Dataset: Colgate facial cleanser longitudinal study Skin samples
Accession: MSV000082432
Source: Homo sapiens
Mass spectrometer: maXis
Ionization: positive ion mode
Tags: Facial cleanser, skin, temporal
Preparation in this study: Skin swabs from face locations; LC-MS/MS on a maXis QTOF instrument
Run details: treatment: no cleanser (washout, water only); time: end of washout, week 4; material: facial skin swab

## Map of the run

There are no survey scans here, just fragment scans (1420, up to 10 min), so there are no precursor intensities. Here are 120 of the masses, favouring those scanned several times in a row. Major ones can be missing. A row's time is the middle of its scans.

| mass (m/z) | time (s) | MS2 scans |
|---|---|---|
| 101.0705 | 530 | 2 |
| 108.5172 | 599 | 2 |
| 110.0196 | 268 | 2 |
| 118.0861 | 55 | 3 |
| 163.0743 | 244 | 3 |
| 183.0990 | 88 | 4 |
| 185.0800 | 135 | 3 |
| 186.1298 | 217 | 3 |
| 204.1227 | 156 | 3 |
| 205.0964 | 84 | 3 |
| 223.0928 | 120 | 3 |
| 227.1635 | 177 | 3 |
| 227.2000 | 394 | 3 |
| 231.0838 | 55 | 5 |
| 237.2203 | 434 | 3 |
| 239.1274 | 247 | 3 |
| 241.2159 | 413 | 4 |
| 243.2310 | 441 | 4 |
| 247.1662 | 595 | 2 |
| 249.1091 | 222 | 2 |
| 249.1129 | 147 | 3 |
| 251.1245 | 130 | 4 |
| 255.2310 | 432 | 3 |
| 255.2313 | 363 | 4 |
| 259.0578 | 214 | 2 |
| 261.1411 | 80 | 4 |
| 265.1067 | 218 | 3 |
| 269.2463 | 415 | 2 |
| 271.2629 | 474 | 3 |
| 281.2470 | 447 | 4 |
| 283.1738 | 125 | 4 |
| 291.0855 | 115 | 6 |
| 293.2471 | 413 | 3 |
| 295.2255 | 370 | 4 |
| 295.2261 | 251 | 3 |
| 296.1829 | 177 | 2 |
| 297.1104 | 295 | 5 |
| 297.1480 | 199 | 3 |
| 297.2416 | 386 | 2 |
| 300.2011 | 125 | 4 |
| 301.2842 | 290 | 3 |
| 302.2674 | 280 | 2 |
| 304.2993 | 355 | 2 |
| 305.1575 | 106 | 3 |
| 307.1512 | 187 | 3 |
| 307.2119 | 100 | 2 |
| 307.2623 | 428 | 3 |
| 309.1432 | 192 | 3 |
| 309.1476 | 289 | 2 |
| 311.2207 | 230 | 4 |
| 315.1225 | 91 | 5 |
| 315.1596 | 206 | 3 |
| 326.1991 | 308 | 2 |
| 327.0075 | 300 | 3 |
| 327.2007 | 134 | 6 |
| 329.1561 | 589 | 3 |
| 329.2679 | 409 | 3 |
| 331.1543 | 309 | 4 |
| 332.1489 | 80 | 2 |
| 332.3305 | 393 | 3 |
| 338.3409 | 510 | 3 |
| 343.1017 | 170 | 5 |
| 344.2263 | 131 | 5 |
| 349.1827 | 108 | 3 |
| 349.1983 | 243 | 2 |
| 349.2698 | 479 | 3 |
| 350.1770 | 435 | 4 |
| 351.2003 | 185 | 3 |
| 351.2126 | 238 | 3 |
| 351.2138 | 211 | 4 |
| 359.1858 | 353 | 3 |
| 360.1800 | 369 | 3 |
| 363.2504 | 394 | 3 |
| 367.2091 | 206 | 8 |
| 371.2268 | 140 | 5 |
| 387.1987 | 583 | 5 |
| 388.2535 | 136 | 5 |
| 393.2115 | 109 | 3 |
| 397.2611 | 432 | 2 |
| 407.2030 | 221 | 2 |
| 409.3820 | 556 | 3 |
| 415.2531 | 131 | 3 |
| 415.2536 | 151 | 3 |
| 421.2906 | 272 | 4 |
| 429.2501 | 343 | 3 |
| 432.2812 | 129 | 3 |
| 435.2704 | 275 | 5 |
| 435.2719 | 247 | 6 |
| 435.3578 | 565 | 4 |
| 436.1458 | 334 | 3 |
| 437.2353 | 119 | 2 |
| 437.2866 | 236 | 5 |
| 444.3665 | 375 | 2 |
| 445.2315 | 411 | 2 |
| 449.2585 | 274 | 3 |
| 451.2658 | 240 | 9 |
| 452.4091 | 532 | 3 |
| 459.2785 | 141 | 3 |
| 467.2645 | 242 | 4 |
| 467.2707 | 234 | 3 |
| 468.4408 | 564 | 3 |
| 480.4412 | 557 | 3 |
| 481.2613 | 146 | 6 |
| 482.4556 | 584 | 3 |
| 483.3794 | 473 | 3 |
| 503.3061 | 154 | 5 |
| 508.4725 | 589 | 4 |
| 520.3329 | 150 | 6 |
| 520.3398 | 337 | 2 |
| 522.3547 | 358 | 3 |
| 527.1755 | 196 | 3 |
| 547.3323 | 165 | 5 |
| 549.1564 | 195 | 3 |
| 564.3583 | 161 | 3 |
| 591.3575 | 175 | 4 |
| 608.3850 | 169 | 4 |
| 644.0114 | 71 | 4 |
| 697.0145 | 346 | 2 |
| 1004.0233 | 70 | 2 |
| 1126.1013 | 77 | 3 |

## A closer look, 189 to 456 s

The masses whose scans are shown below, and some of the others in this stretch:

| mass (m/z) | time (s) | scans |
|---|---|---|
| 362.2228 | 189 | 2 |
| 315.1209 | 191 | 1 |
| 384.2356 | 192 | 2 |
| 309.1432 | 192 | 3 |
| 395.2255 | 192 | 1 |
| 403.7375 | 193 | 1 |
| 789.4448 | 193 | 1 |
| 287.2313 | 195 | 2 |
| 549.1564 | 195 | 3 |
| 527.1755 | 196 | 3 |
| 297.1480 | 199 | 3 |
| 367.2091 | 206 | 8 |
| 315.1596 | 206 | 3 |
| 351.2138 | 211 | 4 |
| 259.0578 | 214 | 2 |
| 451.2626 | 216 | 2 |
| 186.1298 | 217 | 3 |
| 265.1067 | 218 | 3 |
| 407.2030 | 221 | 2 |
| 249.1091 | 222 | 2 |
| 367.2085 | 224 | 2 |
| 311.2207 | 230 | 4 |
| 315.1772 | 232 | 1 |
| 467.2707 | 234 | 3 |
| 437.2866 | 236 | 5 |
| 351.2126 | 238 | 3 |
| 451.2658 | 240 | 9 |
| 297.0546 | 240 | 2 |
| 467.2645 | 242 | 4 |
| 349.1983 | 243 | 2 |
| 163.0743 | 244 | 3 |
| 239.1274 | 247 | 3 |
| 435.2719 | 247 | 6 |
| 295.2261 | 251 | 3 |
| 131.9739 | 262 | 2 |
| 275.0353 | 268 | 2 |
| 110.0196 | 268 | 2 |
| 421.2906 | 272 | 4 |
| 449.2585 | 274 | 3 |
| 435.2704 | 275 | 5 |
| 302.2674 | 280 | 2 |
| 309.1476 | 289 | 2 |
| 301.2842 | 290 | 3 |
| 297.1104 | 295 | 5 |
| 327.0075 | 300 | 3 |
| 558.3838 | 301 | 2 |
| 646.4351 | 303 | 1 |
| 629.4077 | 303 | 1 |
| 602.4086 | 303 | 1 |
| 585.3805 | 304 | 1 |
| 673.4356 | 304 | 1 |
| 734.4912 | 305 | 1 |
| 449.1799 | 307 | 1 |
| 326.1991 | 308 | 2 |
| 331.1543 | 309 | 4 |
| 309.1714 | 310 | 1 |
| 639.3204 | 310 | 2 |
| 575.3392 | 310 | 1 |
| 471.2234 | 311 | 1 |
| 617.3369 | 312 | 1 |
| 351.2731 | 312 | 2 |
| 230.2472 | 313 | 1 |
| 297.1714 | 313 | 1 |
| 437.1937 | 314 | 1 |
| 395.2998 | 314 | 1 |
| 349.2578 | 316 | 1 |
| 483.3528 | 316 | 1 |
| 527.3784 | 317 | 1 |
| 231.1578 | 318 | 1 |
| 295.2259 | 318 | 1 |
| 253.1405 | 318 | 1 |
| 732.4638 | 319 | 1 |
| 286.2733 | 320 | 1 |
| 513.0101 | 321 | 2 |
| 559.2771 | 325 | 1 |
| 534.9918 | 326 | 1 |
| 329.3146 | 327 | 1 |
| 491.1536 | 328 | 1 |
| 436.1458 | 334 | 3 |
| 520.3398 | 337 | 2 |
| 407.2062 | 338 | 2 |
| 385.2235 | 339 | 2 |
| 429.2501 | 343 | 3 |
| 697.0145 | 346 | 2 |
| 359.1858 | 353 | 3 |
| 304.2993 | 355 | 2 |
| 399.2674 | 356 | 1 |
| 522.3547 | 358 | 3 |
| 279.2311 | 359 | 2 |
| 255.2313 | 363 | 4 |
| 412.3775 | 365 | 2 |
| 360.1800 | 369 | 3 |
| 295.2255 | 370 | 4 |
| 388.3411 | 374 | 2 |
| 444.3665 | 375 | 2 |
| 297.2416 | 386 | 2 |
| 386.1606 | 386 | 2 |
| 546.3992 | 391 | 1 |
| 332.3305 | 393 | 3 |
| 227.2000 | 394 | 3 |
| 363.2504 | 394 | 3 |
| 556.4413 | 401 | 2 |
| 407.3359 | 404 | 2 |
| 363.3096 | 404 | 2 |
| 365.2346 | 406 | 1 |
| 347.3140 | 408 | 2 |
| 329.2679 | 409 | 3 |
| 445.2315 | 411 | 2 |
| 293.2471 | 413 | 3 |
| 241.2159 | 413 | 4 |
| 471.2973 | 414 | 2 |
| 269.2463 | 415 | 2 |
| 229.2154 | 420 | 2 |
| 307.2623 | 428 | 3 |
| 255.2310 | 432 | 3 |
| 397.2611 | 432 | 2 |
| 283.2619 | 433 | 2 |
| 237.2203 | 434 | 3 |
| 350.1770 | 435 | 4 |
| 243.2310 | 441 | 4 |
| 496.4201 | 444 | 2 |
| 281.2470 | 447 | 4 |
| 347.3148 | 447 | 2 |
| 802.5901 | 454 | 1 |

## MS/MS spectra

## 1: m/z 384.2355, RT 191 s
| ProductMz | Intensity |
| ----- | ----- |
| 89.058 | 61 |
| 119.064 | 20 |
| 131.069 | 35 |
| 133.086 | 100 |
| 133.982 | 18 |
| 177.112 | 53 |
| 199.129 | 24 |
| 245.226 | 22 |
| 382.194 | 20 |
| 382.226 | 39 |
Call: Tentative composition C18H35NNaO6+. This ion alone may not settle the call.
Assigned peaks: 199.129: C9H20NaO3+; 177.112: C8H17O4+; 133.086: C6H13O3+; 131.069: C6H11O3+; 89.058: C4H9O2+

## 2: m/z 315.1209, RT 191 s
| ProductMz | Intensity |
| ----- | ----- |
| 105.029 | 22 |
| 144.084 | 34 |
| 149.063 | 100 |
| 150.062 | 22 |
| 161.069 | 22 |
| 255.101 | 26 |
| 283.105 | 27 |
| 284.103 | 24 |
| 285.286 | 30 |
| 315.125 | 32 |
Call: The ion is C18H19O5+. This scan alone may not settle the call. Much of the strong signal is not assigned to this ion.

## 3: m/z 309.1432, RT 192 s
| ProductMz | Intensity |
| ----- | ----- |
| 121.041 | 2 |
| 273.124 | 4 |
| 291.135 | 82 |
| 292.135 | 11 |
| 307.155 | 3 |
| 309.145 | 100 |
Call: Likely formula C15H20N2O5 ([M+H]+, ion C15H21N2O5+).
Assigned peaks: 309.145: C15H21N2O5+ precursor; 291.135: C15H19N2O4+ loss of H2O; 273.124: C15H17N2O3+ loss of 2 H2O

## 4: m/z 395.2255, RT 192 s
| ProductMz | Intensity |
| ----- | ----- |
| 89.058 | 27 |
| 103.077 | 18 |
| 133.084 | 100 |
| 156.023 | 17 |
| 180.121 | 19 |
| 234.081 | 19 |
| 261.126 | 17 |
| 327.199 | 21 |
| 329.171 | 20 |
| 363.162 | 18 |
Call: Tentative composition C18H35O9+. This scan alone may not settle the call. Much of the strong signal is not assigned to this ion.

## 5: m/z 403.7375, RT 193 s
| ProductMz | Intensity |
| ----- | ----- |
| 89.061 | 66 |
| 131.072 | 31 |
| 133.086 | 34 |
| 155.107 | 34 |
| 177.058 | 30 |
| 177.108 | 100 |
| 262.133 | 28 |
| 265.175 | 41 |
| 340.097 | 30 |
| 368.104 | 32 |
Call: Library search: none. No confident formula. By mass alone: 89.061 C4H9O2+.

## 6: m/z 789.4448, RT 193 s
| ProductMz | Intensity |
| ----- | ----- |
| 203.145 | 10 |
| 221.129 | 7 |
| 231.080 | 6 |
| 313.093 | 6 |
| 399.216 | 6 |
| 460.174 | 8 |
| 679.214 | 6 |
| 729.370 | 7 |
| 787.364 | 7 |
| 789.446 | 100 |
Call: Tentative composition C34H70NaO18+. This ion alone may not settle the call.

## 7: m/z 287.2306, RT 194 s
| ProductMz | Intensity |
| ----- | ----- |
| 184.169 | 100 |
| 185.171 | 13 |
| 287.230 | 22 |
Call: Likely carboxymethyl-dimethyl-[3-(octanoylamino)propyl]azanium, CCCCCCCC(=O)NCCC[N+](C)(C)CC(=O)[O-] (C15H30N2O3, [M+H]+). This scan alone may not settle the call.
Candidates for C15H30N2O3 [M+H]+, with the chance of each: carboxymethyl-dimethyl-[3-(octanoylamino)propyl]azanium, CCCCCCCC(=O)NCCC[N+](C)(C)CC(=O)[O-], p=72%; none of these, p=28%
Assigned peaks: 287.230: C15H31N2O3+ precursor; 184.169: C11H22NO+ (piece *CCCNC(=O)CCCCCCC)

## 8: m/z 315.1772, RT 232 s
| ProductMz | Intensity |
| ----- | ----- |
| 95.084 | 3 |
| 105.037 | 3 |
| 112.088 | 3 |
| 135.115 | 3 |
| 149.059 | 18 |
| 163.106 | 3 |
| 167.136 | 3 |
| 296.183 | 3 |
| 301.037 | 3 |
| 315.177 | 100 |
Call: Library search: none. No confident formula. Mass differences fit C6H12O6 to 135.115. By mass alone: 163.106 C6H15N2O3+.

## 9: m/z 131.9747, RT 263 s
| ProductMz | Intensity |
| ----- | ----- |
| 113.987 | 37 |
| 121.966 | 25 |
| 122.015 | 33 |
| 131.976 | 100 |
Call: Reads as inorganic or metal-containing ion. This scan alone may not settle the call.

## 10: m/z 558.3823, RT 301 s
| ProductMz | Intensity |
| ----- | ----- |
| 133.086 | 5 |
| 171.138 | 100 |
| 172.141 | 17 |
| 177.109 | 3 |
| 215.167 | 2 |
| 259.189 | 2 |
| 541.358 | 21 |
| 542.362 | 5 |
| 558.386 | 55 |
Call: Likely CCCCCCCC(=O)OCCOCCOCCOCCOCCOCCOCCOCCOCCO (C26H52O11, [M+NH4]+).
Candidates for C26H52O11 [M+NH4]+, with the chance of each: CCCCCCCC(=O)OCCOCCOCCOCCOCCOCCOCCOCCOCCO, p=73%; CCCCC(CC)C(=O)OCCOCCOCCOCCOCCOCCOCCOCCOCCO, p=5%; none of these, p=22%
Assigned peaks: 558.386: C26H56NO11+ precursor; 541.358: C26H53O11+ loss of NH3; 171.138: C10H19O2+ (piece *CCOC(=O)CCCCCCC); 133.086: C6H13O3+ (piece *CCOCCOCCO)

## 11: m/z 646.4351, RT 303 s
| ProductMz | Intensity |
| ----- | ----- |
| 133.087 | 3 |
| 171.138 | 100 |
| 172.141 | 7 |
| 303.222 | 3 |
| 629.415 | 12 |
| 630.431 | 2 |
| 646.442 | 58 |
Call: Tentative composition C30H64NO13+. This ion alone may not settle the call.
Assigned peaks: 646.442: C30H64NO13+ precursor; 171.138: C10H19O2+

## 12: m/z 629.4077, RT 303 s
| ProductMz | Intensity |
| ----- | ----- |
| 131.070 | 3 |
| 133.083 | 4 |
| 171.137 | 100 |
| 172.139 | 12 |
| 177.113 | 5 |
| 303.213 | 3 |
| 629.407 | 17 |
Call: Tentative composition C30H61O13+. This scan alone may not settle the call.
Assigned peaks: 629.407: C30H61O13+ precursor; 171.137: C10H19O2+

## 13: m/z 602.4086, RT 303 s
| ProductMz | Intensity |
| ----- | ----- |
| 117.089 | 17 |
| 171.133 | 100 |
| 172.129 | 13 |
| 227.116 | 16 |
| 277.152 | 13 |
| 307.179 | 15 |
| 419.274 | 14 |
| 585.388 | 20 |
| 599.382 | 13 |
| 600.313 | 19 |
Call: Tentative composition C28H60NO12+. This scan alone may not settle the call. Much of the strong signal is not assigned to this ion.

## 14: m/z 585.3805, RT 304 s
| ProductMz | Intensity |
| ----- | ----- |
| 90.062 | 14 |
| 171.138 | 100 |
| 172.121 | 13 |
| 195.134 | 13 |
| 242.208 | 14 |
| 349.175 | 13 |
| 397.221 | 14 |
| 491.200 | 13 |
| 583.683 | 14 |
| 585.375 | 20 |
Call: Tentative composition C28H57O12+. This scan alone may not settle the call. Much of the strong signal is not assigned to this ion.

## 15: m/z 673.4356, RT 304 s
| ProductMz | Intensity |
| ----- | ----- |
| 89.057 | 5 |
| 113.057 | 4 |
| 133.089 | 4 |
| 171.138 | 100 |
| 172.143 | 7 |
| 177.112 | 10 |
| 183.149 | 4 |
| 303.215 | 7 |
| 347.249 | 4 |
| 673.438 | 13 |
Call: Tentative composition C32H65O14+.
Assigned peaks: 673.438: C32H65O14+ precursor; 303.215: C16H31O5+; 177.112: C8H17O4+; 171.138: C10H19O2+

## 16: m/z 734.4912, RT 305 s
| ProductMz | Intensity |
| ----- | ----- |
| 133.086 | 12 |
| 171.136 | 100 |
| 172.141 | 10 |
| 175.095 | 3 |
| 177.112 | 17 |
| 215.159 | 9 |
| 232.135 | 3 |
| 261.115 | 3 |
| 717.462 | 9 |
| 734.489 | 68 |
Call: Tentative composition C34H72NO15+. This ion alone may not settle the call. Much of the strong signal is not assigned to this ion.

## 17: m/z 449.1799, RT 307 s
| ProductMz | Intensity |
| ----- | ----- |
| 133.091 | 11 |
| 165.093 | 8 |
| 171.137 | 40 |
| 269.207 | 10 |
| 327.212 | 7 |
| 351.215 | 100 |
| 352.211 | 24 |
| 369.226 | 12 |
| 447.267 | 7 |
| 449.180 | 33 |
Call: Likely formula C18H34O9S ([M+Na]+, ion C18H34NaO9S+). This ion alone may not settle the call.
Assigned peaks: 449.180: C18H34NaO9S+ precursor; 369.226: C18H34NaO6+ loss of SO3; 351.215: C18H32NaO5+ loss of H2O4S; 327.212: C16H32NaO5+; 269.207: C14H30NaO3+; 171.137: C10H19O2+

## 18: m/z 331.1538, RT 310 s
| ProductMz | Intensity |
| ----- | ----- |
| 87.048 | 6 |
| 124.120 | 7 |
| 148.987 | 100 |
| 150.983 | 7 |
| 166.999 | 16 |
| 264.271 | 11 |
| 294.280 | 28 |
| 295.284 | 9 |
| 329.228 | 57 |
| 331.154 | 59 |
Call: Tentative composition C14H28NaO5S+.

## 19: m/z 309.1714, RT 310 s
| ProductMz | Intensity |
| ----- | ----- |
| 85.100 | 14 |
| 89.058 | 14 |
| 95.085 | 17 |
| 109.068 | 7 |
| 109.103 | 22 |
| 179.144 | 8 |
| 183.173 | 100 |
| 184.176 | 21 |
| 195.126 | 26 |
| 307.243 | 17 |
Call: Likely formula C14H28O5S ([M+H]+, ion C14H29O5S+). This scan alone may not settle the call.
Candidates for C14H28O5S [M+H]+, with the chance of each: 2-dodecanoyloxyethanesulfonic acid, CCCCCCCCCCCC(=O)OCCS(=O)(=O)O, p=26%; 2-hydroxyethylsulfonyl dodecanoate, CCCCCCCCCCCC(=O)OS(=O)(=O)CCO, p=3%; none of these, p=71%
Assigned peaks: 183.173: C12H23O+; 179.144: C12H19O+; 95.085: C7H11+; 85.100: C6H13+

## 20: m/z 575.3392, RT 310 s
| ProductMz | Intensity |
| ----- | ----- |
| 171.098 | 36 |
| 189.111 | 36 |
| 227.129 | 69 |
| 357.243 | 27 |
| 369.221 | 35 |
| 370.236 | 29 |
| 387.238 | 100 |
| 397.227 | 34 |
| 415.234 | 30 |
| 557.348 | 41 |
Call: The ion is C29H51O11+. This scan alone may not settle the call.

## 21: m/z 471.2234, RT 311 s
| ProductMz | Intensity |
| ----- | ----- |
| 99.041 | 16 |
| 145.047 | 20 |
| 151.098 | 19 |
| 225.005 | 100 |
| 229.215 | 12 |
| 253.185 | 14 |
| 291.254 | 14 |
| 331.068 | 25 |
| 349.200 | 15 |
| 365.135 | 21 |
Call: Likely formula C20H38O10S ([M+H]+, ion C20H39O10S+). This scan alone may not settle the call.
Candidates for C20H38O10S [M+H]+, with the chance of each: CCCCCCCCCCOCCOCCOCCOC(=O)CC(C(=O)O)S(=O)(=O)O (in silico), p=6%; CCCCCCCCCCOCCOCCOCCOC(=O)C(CC(=O)O)S(=O)(=O)O (in silico), p=4%; none of these, p=90%
Assigned peaks: 331.068: C10H19O10S+; 291.254: C16H35O4+; 229.215: C14H29O2+; 225.005: C6H9O7S+

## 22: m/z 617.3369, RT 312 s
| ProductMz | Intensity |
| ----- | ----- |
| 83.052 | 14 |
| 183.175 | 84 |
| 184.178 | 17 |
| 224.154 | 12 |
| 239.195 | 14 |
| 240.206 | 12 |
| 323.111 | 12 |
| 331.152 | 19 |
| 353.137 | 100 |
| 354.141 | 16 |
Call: Appears at about the same time as scan 19, and the two masses fit one molecule, C14H28O5S, as [M+H]+ there and [2M+H]+ here. The ion is then C28H57O10S2+.

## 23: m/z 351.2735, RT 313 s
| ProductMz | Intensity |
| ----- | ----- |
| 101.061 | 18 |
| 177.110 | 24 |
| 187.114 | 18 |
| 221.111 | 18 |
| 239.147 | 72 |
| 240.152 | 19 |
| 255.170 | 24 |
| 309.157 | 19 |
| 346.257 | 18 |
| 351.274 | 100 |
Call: Tentative composition C18H39O6+. Much of the strong signal is not assigned to this ion.

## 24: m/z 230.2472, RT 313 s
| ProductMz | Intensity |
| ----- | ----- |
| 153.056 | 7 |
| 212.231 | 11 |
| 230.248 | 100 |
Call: The ion is C14H32NO+. This scan alone may not settle the call.

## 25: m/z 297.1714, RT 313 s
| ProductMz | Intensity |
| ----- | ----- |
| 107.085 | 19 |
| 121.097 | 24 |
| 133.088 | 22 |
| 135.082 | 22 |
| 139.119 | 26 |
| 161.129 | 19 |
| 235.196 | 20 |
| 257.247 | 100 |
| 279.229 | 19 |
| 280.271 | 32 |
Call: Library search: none. No confident formula. By mass alone: 107.085 C8H11+.

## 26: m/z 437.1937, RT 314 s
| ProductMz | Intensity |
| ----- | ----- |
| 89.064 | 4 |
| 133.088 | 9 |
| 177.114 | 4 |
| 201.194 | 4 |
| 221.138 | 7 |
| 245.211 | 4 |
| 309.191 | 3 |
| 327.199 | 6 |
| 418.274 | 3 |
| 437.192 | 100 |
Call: The ion is C24H30NaO6+. This ion alone may not settle the call.

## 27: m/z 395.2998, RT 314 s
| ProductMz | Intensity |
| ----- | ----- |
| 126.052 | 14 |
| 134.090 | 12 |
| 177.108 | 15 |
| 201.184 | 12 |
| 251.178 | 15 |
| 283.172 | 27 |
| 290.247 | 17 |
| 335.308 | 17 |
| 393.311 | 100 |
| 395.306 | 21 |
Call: The ion is C20H43O7+. This scan alone may not settle the call. Much of the strong signal is not assigned to this ion.

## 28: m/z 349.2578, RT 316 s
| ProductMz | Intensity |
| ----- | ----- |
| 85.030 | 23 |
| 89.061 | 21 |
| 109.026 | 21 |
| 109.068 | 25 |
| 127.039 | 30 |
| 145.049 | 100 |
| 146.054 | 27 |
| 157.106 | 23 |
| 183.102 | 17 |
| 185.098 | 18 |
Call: Likely formula C18H36O6 ([M+H]+, ion C18H37O6+).

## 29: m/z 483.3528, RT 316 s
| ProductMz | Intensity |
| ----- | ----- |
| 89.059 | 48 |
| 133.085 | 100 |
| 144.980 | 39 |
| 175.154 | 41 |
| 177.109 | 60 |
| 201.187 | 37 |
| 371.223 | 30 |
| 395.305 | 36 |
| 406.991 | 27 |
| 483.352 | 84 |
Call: Tentative composition C24H51O9+. Much of the strong signal is not assigned to this ion.

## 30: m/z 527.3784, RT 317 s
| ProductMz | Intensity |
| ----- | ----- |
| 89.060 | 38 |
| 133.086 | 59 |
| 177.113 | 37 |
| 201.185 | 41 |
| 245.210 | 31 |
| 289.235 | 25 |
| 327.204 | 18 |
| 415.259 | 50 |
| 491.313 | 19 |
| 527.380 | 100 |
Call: Tentative composition C26H55O10+.

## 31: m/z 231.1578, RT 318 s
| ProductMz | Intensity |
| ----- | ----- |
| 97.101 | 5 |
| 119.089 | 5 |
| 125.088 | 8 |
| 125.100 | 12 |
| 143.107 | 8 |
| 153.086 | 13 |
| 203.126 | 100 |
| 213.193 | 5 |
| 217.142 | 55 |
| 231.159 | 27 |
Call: Likely formula C12H22O4 ([M+H]+, ion C12H23O4+). This scan alone may not settle the call.
Candidates for C12H22O4 [M+H]+, with the chance of each: 9-O-ethyl 1-O-methyl nonanedioate, CCOC(=O)CCCCCCCC(=O)OC, p=33%; ethyl 8-acetyloxyoctanoate, CCOC(=O)CCCCCCCOC(C)=O, p=5%; ethyl 5-acetyloxyoctanoate, CCCC(CCCC(=O)OCC)OC(C)=O, p=3%; none of these, p=59%
Assigned peaks: 231.159: C12H23O4+ precursor; 217.142: C11H21O4+ loss of CH2; 203.126: C10H19O4+ loss of C2H4; 143.107: C8H15O2+ loss of C4H8O2; 97.101: C7H13+

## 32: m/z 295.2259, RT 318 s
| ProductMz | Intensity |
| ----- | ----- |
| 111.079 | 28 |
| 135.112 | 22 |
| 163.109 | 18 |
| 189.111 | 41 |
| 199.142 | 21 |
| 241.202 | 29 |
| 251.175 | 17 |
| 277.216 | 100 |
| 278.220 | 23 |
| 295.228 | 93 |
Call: The ion is C18H31O3+.

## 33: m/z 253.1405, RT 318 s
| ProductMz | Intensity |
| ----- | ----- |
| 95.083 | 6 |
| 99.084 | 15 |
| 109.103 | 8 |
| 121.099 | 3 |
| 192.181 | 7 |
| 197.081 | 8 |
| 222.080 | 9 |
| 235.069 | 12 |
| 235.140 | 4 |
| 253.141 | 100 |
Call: Comes out with scan 31, and together they fit one molecule, C12H22O4, as [M+H]+ there and [M+Na]+ here. The ion is then C12H22NaO4+.

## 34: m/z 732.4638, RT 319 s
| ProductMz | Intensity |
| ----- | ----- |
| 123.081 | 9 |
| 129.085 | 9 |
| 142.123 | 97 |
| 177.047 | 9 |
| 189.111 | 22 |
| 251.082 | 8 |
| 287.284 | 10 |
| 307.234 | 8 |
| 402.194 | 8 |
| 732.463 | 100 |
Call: [M+H]+ of C41H65NO10; a weak lead is Spinosyn A, CCC1CCCC(OC2CCC(N(C)C)C(C)O2)C(C)C(=O)C2=CC3C(C=CC4CC(OC5OC(C)C(OC)C(OC)C5OC)CC43)C2CC(=O)O1 or something close to it. Class: Organooxygen compounds.
Assigned peaks: 732.463: C41H66NO10+ precursor; 402.194: C22H28NO6+; 189.111: C9H17O4+; 142.123: C8H16NO+; 123.081: C8H11O+

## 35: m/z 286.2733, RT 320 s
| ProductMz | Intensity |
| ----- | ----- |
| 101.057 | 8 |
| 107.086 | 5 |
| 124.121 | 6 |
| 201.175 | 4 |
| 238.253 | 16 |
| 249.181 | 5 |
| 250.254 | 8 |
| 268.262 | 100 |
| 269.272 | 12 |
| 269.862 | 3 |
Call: [M+H]+ of C17H35NO2; a weak lead is 1-aminoheptadec-3-ene-1,2-diol, CCCCCCCCCCCCCC=CC(O)C(N)O or something close to it.
Assigned peaks: 268.262: C17H34NO+ loss of H2O; 250.254: C17H32N+ loss of 2 H2O; 238.253: C16H32N+ loss of CH4O2; 107.086: C8H11+

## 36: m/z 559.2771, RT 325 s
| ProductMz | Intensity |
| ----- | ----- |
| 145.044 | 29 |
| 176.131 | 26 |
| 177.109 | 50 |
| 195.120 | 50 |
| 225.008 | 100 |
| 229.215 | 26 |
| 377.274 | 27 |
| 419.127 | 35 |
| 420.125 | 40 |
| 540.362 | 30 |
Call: The ion is C24H47O12S+. This scan alone may not settle the call.

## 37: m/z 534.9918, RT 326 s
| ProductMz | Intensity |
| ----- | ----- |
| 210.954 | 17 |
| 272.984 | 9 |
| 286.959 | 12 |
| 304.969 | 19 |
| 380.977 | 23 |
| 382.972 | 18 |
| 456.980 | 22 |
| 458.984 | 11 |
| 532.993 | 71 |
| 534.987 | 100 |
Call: Reads as inorganic or metal-containing ion.

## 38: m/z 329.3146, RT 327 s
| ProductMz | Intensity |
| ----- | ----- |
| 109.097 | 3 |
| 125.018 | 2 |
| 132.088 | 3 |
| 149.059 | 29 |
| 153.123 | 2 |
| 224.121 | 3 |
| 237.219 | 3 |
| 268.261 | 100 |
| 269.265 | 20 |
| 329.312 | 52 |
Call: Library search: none. Tentative formulas, best first: C19H41N2O2+, score 0.20.

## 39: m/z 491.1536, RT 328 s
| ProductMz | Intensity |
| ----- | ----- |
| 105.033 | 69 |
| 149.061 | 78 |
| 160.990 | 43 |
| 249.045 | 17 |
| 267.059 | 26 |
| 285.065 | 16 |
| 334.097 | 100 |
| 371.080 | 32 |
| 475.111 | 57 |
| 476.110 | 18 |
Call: Tentative composition C24H27O11+. This scan alone may not settle the call. Much of the strong signal is not assigned to this ion.

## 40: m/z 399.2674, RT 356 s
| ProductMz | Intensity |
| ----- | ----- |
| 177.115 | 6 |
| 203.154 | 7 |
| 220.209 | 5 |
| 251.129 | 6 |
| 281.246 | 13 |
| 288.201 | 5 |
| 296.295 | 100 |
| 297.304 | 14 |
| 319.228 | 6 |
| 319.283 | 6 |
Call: Tentative composition C20H40NaO6+. This ion alone may not settle the call. Much of the strong signal is not assigned to this ion.

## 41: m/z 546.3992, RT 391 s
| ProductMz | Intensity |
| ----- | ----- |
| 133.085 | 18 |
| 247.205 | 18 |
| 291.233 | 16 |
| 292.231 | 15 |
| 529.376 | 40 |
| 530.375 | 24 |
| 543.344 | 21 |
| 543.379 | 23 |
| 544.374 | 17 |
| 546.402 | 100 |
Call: Tentative composition C29H56NO8+.

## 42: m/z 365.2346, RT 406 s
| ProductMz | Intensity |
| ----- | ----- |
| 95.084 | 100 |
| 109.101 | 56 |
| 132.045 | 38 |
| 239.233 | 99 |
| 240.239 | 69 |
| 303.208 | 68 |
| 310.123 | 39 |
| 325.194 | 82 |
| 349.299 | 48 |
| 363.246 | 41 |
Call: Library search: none. No confident formula. By mass alone: 109.101 C8H13+.

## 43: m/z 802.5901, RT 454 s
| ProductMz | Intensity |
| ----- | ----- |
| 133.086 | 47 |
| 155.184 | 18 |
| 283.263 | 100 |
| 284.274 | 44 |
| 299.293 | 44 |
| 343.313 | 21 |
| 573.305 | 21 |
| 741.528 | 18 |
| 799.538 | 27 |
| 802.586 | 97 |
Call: The ion is C40H84NO14+. This scan alone may not settle the call.

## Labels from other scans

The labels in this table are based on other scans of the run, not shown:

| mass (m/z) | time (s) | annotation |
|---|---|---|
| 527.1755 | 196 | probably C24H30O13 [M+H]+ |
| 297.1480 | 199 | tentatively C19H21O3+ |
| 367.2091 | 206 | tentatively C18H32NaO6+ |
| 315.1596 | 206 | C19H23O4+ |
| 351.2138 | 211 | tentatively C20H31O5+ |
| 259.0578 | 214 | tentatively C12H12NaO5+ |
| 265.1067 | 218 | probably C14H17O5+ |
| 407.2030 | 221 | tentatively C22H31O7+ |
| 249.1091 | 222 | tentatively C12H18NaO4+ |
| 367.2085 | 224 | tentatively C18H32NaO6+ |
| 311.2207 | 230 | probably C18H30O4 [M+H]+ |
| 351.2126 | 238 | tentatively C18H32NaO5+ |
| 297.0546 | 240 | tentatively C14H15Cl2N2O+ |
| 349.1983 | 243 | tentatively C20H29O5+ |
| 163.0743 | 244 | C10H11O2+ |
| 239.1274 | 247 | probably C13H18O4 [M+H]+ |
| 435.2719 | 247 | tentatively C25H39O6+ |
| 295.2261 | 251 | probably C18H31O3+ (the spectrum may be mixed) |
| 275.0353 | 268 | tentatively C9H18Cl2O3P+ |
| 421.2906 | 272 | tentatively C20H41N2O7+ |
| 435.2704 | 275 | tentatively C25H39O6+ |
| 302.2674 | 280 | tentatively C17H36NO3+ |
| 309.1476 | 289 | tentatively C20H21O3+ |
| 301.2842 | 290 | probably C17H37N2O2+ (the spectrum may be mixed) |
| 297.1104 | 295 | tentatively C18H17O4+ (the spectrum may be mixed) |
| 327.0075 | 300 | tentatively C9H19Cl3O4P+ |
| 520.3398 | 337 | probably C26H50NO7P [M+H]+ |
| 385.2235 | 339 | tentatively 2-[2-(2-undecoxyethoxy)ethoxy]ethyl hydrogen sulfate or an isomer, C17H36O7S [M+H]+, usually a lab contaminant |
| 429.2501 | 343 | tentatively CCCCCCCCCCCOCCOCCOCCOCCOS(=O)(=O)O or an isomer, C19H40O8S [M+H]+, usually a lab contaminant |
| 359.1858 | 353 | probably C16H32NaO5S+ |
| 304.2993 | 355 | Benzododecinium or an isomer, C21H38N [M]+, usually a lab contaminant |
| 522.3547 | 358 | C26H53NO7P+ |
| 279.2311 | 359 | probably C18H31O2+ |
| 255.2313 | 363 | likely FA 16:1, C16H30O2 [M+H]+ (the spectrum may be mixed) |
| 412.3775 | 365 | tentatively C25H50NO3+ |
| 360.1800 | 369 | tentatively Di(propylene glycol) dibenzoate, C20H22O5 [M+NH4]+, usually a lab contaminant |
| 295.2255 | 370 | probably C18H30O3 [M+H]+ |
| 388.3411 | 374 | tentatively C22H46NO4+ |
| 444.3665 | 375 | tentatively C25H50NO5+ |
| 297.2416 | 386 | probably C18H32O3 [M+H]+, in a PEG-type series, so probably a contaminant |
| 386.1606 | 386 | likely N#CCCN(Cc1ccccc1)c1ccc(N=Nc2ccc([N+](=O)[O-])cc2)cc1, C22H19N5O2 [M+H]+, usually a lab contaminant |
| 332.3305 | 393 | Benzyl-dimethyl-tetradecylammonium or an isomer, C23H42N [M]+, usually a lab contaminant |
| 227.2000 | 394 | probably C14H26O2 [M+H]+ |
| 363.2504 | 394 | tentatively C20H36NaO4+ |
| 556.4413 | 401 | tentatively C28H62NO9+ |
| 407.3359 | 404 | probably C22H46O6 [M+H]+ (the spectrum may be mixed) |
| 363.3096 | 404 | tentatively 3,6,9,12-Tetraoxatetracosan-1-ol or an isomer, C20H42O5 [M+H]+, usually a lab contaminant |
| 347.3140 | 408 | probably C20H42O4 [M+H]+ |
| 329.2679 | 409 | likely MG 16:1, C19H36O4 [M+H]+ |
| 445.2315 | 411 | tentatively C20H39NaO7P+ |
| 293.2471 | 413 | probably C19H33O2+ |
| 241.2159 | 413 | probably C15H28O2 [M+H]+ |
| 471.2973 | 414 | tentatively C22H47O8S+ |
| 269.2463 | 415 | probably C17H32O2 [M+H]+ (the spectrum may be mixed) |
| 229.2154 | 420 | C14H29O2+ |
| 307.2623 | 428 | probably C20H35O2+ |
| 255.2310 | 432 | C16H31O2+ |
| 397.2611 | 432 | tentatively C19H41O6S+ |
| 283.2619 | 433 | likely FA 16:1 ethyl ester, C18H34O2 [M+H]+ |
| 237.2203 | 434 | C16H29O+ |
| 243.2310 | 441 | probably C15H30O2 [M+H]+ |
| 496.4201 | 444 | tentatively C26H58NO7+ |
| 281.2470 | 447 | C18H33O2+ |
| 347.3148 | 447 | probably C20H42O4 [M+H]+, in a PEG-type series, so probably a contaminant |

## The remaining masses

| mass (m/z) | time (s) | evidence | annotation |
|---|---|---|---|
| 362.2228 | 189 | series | likely a PEG-type polymer or detergent, one of a series 44.026 Da apart in neutral mass |
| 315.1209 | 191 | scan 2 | probably C18H19O5+ (the spectrum may be mixed) |
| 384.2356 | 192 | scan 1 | tentatively C18H35NNaO6+, in a PEG-type series, so probably a contaminant |
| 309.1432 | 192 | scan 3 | probably C15H20N2O5 [M+H]+ |
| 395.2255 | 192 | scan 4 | tentatively C18H35O9+ (the spectrum may be mixed) |
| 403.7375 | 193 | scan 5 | not assigned |
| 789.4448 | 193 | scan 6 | tentatively C34H70NaO18+ |
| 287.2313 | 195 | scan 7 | likely carboxymethyl-dimethyl-[3-(octanoylamino)propyl]azanium, C15H30N2O3 [M+H]+, usually a lab contaminant |
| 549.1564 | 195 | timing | probably [M+Na]+ of the molecule that gives 527.1755 (C24H30O13) |
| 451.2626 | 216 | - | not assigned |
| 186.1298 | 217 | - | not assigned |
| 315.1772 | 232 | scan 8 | not assigned |
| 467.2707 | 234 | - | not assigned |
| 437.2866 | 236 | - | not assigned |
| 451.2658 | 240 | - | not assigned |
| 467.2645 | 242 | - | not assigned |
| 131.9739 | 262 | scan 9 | probably an inorganic or metal-containing ion |
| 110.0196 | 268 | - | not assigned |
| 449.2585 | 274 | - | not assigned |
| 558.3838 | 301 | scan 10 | likely CCCCCCCC(=O)OCCOCCOCCOCCOCCOCCOCCOCCOCCO, C26H52O11 [M+NH4]+, usually a lab contaminant |
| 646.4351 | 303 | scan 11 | tentatively C30H64NO13+ |
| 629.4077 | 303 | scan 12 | tentatively C30H61O13+ |
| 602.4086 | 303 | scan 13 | tentatively C28H60NO12+ (the spectrum may be mixed) |
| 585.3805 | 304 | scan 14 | tentatively C28H57O12+ (the spectrum may be mixed) |
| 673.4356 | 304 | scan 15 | tentatively C32H65O14+ |
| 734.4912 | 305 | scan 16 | tentatively C34H72NO15+ (the spectrum may be mixed) |
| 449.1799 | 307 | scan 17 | probably C18H34O9S [M+Na]+ |
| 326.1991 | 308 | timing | probably [M+NH4]+ of the molecule that gives 309.1714 (C14H28O5S) |
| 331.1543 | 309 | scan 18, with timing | probably [M+Na]+ of the molecule that gives 309.1714 (C14H28O5S) |
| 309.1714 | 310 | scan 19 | probably C14H28O5S [M+H]+ |
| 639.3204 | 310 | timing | probably [2M+Na]+ of the molecule that gives 309.1714 (C14H28O5S) |
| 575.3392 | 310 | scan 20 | probably C29H51O11+ |
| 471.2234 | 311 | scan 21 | probably C20H38O10S [M+H]+ |
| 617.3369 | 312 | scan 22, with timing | probably [2M+H]+ of the molecule that gives 309.1714 (C14H28O5S) |
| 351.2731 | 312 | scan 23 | tentatively C18H39O6+ (the spectrum may be mixed) |
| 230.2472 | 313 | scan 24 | probably C14H32NO+ |
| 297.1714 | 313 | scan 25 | not assigned |
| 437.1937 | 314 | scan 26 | probably C24H30NaO6+ |
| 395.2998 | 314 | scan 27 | probably C20H43O7+ (the spectrum may be mixed) |
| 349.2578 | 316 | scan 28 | probably C18H36O6 [M+H]+ |
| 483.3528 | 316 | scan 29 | tentatively C24H51O9+ (the spectrum may be mixed) |
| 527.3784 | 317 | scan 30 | tentatively C26H55O10+ |
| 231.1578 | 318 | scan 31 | probably C12H22O4 [M+H]+ |
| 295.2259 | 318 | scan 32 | probably C18H31O3+ |
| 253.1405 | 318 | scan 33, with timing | probably [M+Na]+ of the molecule that gives 231.1578 (C12H22O4) |
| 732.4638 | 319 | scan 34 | tentatively Spinosyn A or an isomer, C41H65NO10 [M+H]+ |
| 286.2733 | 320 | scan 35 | tentatively 1-aminoheptadec-3-ene-1,2-diol or an isomer, C17H35NO2 [M+H]+ |
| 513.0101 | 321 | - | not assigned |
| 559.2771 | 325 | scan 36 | probably C24H47O12S+ |
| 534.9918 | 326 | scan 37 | probably an inorganic or metal-containing ion |
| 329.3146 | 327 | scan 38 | not assigned |
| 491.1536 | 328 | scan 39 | tentatively C24H27O11+ (the spectrum may be mixed) |
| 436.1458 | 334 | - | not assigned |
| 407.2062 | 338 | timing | probably [M+Na]+ of the molecule that gives 385.2235 (C17H36O7S), usually a lab contaminant |
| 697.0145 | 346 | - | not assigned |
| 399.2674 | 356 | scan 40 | tentatively C20H40NaO6+ (the spectrum may be mixed) |
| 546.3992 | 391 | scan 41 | tentatively C29H56NO8+ |
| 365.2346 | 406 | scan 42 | not assigned |
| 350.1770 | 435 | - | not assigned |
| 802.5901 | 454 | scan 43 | probably C40H84NO14+ |

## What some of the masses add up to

- At 196 s, 2 masses probably come from one molecule, C24H30O13: 527.1755 [M+H]+ and 549.1564 [M+Na]+.
- At 310 s, 5 masses probably come from one molecule, C14H28O5S: 309.1714 [M+H]+, 331.1543 [M+Na]+, 326.1991 [M+NH4]+, 617.3369 [2M+H]+ and 639.3204 [2M+Na]+.
- At 318 s, 2 masses probably come from one molecule, C12H22O4: 231.1578 [M+H]+ and 253.1405 [M+Na]+.
- At 339 s, 2 masses probably come from one molecule, tentatively 2-[2-(2-undecoxyethoxy)ethoxy]ethyl hydrogen sulfate or an isomer (C17H36O7S), usually a lab contaminant: 385.2235 [M+H]+ and 407.2062 [M+Na]+.